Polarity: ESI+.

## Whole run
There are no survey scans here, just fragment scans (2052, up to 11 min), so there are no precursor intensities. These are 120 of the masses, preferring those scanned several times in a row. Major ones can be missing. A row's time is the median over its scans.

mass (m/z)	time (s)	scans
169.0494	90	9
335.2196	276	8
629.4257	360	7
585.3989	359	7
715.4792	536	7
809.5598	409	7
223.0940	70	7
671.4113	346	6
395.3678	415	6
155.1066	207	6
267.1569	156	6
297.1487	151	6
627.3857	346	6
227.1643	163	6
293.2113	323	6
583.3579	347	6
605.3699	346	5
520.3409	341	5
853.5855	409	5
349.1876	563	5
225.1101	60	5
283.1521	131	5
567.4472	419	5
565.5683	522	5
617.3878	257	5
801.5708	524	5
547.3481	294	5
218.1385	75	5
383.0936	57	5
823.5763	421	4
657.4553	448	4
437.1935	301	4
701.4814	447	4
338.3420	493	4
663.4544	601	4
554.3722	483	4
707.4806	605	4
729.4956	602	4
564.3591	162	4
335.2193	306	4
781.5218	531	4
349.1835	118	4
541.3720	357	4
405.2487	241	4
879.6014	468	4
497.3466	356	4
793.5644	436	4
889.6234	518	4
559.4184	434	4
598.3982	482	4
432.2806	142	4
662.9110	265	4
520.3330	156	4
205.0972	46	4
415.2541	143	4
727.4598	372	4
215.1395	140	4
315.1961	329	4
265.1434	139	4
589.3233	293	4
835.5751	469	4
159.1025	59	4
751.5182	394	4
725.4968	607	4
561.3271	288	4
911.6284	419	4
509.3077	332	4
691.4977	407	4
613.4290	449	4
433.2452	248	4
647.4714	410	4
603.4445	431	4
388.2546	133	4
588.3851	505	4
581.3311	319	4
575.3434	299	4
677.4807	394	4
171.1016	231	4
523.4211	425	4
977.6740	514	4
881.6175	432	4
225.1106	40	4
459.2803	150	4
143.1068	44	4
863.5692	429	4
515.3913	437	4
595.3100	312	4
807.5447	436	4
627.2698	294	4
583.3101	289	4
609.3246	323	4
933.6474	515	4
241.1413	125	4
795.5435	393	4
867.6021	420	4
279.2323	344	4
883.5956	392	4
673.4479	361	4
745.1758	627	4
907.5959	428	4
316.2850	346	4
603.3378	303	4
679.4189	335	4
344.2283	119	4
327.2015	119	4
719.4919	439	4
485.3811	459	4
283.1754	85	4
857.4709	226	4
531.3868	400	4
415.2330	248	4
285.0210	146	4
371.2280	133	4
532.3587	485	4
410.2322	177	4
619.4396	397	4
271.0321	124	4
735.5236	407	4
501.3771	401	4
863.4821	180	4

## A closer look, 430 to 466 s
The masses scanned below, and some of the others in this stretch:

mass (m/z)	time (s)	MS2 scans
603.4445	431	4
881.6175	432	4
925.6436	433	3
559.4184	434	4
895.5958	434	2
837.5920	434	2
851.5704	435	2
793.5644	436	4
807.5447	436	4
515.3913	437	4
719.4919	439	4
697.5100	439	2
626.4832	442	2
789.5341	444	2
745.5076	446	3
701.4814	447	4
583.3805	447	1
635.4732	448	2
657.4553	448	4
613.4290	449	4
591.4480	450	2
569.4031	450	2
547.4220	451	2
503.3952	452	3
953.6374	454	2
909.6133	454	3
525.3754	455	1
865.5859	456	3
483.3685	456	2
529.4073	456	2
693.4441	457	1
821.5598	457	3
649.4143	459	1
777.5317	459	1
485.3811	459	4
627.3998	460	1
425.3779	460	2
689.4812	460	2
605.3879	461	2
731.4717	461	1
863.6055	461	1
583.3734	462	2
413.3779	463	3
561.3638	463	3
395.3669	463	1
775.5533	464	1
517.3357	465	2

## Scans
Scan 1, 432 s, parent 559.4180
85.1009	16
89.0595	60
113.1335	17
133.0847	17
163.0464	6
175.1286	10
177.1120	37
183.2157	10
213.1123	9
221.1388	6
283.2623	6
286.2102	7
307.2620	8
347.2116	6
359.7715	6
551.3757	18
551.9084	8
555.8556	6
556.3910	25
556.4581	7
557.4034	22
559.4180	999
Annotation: Ion C29H60NaO8+, likely [M+Na]+ of C29H60O8; structure open. This scan alone may not settle the call. Confidence 0.71.
Annotated peaks: 85.1009 C6H13+; 213.1123 C11H17O4+; 283.2623 C18H35O2+; 307.2620 C20H35O2+; 559.4180 precursor
Ranked candidates for C29H60O8 [M+Na]+: CCCCCCCCCCCCCCCOCCOCCOCCOCCOCCOCCOCCO, p=0.08; CCCCCCCCCCCCOCCOCCOCCOCCOCCCCCOCCOCCO, p=0.06; not listed, p=0.86

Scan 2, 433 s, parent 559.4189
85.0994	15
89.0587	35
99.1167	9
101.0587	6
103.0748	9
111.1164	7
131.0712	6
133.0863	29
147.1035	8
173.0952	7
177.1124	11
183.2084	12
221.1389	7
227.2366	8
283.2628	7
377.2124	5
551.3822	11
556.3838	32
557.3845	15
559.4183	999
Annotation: Ion C29H60NaO8+, likely [M+Na]+ of C29H60O8; structure open. This scan alone may not settle the call. Confidence 0.71.
Annotated peaks: 99.1167 C7H15+; 101.0587 C5H9O2+; 103.0748 C5H11O2+; 111.1164 C8H15+; 173.0952 C12H13O+; 227.2366 C15H31O+; 283.2628 C18H35O2+; 377.2124 C16H34NaO8+ (C13H26 lost); 559.4183 precursor
Ranked candidates for C29H60O8 [M+Na]+: CCCCCCCCCCCCCCCOCCOCCOCCOCCOCCOCCOCCO, p=0.08; CCCCCCCCCCCCOCCOCCOCCOCCOCCCCCOCCOCCO, p=0.06; not listed, p=0.86

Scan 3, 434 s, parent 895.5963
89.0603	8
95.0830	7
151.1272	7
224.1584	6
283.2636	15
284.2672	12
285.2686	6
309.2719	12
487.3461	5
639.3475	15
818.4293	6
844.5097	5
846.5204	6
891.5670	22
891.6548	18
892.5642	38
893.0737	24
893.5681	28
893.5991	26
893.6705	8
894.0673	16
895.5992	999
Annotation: Tentative composition C44H88NaO16+. Another ion of the same compound would help confirm this.

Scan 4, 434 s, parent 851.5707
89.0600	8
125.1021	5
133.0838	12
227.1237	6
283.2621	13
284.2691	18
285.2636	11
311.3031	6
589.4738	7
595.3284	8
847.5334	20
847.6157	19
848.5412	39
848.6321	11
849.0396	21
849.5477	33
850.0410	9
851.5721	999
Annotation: Tentative composition C42H84NaO15+. Another ion of the same compound would help confirm this.

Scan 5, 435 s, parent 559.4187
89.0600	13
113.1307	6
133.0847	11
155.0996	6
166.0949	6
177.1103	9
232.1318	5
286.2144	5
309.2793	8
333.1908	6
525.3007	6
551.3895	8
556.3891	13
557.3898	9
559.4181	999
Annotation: Tentative composition C29H60NaO8+. This scan alone may not settle the call.

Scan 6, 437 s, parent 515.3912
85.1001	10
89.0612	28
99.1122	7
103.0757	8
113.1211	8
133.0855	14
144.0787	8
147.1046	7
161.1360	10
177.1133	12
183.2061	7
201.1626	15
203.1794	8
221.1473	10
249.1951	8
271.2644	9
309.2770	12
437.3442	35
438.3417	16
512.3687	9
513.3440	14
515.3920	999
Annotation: Tentative composition C27H56NaO7+. This scan alone may not settle the call.

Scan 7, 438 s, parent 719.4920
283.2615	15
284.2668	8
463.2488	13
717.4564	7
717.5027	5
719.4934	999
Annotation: Ion C36H72NaO12+, likely [M+Na]+ of C36H72O12; structure open. This scan alone may not settle the call. Confidence 0.73.
Annotated peaks: 283.2615 C18H35O2+; 463.2488 C20H40NaO10+; 719.4934 precursor
Ranked candidates for C36H72O12 [M+Na]+: CCCCCCCCCCCCCCCC(=O)OCCOCCOCCOCCOCCOCCOCCOCCOCCOCCO, p=0.38; not listed, p=0.62

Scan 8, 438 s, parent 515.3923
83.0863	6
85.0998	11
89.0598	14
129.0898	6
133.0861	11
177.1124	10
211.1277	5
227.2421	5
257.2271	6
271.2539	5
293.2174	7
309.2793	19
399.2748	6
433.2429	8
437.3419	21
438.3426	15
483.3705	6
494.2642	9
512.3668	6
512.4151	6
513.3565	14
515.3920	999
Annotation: Tentative composition C27H56NaO7+. This scan alone may not settle the call.

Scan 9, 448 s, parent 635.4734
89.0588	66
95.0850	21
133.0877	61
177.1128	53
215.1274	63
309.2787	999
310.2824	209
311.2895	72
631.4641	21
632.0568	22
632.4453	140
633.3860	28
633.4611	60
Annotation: The ion is C34H67O10+. Another ion of the same compound would help confirm this. Confidence 0.94.
Annotated peaks: 215.1274 C11H19O4+; 309.2787 C20H37O2+

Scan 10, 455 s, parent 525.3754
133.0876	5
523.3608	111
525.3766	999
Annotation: Ion C28H54NaO7+, likely [M+Na]+ of C28H54O7; structure open.

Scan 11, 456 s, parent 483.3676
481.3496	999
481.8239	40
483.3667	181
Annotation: Tentative composition C28H51O6+. This scan alone may not settle the call.

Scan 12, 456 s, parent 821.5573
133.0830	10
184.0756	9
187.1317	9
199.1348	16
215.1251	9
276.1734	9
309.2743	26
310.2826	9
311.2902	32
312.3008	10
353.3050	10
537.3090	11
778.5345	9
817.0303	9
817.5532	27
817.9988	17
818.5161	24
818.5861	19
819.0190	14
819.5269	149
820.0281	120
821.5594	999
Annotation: Formula: undetermined. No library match.

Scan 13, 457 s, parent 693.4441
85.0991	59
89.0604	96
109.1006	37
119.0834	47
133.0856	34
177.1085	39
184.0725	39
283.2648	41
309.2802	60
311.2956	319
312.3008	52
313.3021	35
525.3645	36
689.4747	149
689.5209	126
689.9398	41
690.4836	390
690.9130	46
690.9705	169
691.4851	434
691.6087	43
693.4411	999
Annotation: Small ions: 133.0856 C6H13O3+, 109.1006 C8H13+. Formula: undetermined. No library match.

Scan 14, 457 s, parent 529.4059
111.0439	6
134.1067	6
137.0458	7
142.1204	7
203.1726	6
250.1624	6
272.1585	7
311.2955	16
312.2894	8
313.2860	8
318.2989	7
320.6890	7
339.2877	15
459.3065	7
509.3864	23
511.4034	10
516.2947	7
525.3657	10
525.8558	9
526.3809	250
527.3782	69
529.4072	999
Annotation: Tentative composition C28H58NaO7+. Another ion of the same compound would help confirm this.

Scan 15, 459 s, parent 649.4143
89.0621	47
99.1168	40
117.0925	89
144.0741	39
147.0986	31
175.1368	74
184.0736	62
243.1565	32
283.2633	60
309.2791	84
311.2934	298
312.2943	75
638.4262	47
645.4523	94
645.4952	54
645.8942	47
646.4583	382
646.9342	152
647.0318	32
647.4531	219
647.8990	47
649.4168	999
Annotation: Small ions: 99.1168 C7H15+. Formula: undetermined. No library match.

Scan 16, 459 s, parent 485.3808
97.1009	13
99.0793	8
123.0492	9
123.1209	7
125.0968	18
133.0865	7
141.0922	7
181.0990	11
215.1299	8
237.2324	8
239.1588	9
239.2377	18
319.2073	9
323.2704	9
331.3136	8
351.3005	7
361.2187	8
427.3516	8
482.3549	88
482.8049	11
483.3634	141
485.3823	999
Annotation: Tentative composition C26H54NaO6+.

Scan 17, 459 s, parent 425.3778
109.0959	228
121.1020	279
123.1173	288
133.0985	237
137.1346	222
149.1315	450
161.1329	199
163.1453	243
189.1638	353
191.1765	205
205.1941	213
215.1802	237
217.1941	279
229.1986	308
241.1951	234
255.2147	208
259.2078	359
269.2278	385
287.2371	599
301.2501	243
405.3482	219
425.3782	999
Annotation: The ion is C30H49O+.

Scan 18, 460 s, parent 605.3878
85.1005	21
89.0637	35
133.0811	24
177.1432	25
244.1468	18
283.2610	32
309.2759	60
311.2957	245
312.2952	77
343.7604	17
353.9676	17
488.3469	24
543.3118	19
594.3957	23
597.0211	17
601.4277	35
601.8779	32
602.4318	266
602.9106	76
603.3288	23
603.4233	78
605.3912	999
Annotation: Small ions: 85.1005 C6H13+. Formula: undetermined. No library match.

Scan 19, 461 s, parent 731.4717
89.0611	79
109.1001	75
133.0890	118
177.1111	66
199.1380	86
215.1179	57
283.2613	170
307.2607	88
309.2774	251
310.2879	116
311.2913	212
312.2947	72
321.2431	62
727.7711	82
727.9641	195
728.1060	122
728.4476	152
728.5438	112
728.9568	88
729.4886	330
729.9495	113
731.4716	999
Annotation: Tentative composition C42H67O10+. This spectrum alone may not be enough to confirm it.

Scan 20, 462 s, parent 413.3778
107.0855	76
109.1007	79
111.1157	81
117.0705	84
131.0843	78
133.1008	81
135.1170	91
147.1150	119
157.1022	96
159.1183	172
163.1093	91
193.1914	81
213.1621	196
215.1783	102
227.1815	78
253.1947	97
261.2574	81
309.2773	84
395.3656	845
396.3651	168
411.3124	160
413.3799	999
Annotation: Neutral losses: H2O to 395.3656. Ranked ion formulas (unconfirmed): C29H49O+ 0.88. Assuming C29H49O+: assigned ions: 395.3656 C29H47+, 261.2574 C19H33+, 215.1783 C16H23+, 135.1170 C10H15+, 133.1008 C10H13+, 131.0843 C10H11+, 117.0705 C9H9+, 111.1157 C8H15+, 109.1007 C8H13+, 107.0855 C8H11+. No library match.

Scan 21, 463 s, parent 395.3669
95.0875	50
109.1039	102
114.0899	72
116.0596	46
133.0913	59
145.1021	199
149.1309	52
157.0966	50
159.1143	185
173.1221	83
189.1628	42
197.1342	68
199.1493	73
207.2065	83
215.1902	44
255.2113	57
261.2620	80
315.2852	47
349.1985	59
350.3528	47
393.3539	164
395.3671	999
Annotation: Tentative composition C29H47+. This scan alone may not settle the call.

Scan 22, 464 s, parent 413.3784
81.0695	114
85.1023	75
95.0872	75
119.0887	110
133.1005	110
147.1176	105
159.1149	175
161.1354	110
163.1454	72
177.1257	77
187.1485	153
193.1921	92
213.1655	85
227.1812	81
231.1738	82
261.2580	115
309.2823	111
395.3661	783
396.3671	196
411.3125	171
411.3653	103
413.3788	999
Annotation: The ion is C29H49O+. Confidence 0.98.
Annotated peaks: 81.0695 C6H9+; 133.1005 C10H13+; 187.1485 C14H19+; 231.1738 C16H23O+ (C13H26 lost); 261.2580 C19H33+ (C10H16O lost); 395.3661 C29H47+ (H2O lost); 413.3788 precursor

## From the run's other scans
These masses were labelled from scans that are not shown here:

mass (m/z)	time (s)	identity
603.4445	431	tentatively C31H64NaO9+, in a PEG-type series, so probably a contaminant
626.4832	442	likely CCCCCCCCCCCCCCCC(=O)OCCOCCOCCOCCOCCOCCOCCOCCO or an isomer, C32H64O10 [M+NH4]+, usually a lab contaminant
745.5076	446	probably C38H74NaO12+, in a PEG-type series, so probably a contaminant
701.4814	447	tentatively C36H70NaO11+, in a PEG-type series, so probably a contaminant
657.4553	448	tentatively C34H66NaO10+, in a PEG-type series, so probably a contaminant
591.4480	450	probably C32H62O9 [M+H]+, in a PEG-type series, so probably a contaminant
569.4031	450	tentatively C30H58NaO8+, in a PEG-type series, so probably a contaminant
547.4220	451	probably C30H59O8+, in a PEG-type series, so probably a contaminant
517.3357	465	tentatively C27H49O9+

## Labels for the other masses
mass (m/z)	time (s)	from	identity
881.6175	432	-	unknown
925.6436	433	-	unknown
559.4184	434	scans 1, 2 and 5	probably C29H60O8 [M+Na]+, in a PEG-type series, so probably a contaminant
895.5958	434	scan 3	tentatively C44H88NaO16+
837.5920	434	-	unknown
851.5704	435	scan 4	tentatively C42H84NaO15+
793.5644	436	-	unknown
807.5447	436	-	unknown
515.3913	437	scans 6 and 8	tentatively C27H56NaO7+, in a PEG-type series, so probably a contaminant
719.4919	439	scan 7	probably C36H72O12 [M+Na]+
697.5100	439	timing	probably [M+H]+ of the molecule that gives 719.4919 (C36H72O12)
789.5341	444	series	probably a PEG-type polymer or detergent, one of a series with steps of C2H4O
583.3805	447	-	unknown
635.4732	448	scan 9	probably C34H67O10+, in a PEG-type series, so probably a contaminant
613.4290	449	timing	probably [M+Na]+ of the molecule that gives 591.4480 (C32H62O9), in a PEG-type series, so probably a contaminant
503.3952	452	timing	probably [M+H]+ of the molecule that gives 525.3754 (C28H54O7), in a PEG-type series, so probably a contaminant
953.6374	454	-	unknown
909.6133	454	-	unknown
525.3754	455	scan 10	probably C28H54O7 [M+Na]+, in a PEG-type series, so probably a contaminant
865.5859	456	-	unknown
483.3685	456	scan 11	tentatively C28H51O6+
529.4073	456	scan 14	tentatively C28H58NaO7+
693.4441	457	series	probably a PEG-type polymer or detergent, one of a series with steps of C2H4O
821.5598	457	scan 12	unknown
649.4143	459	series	probably a PEG-type polymer or detergent, one of a series with steps of C2H4O
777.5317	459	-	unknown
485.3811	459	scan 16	tentatively C26H54NaO6+
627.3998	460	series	probably a PEG-type polymer or detergent, one of a series with steps of C2H4O
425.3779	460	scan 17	probably C30H49O+
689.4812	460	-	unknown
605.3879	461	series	probably a PEG-type polymer or detergent, one of a series with steps of C2H4O
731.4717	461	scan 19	tentatively C42H67O10+
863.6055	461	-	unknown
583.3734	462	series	probably a PEG-type polymer or detergent, one of a series with steps of C2H4O
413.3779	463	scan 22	C29H49O+
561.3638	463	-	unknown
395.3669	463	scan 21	tentatively C29H47+
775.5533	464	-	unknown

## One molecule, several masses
- At 439 s, 2 masses probably come from one molecule, C36H72O12: 719.4919 [M+Na]+ and 697.5100 [M+H]+.
- At 450 s, 2 masses probably come from one molecule, C32H62O9, in a PEG-type series, so probably a contaminant: 591.4480 [M+H]+ and 613.4290 [M+Na]+.
- At 455 s, 2 masses probably come from one molecule, C28H54O7, in a PEG-type series, so probably a contaminant: 525.3754 [M+Na]+ and 503.3952 [M+H]+.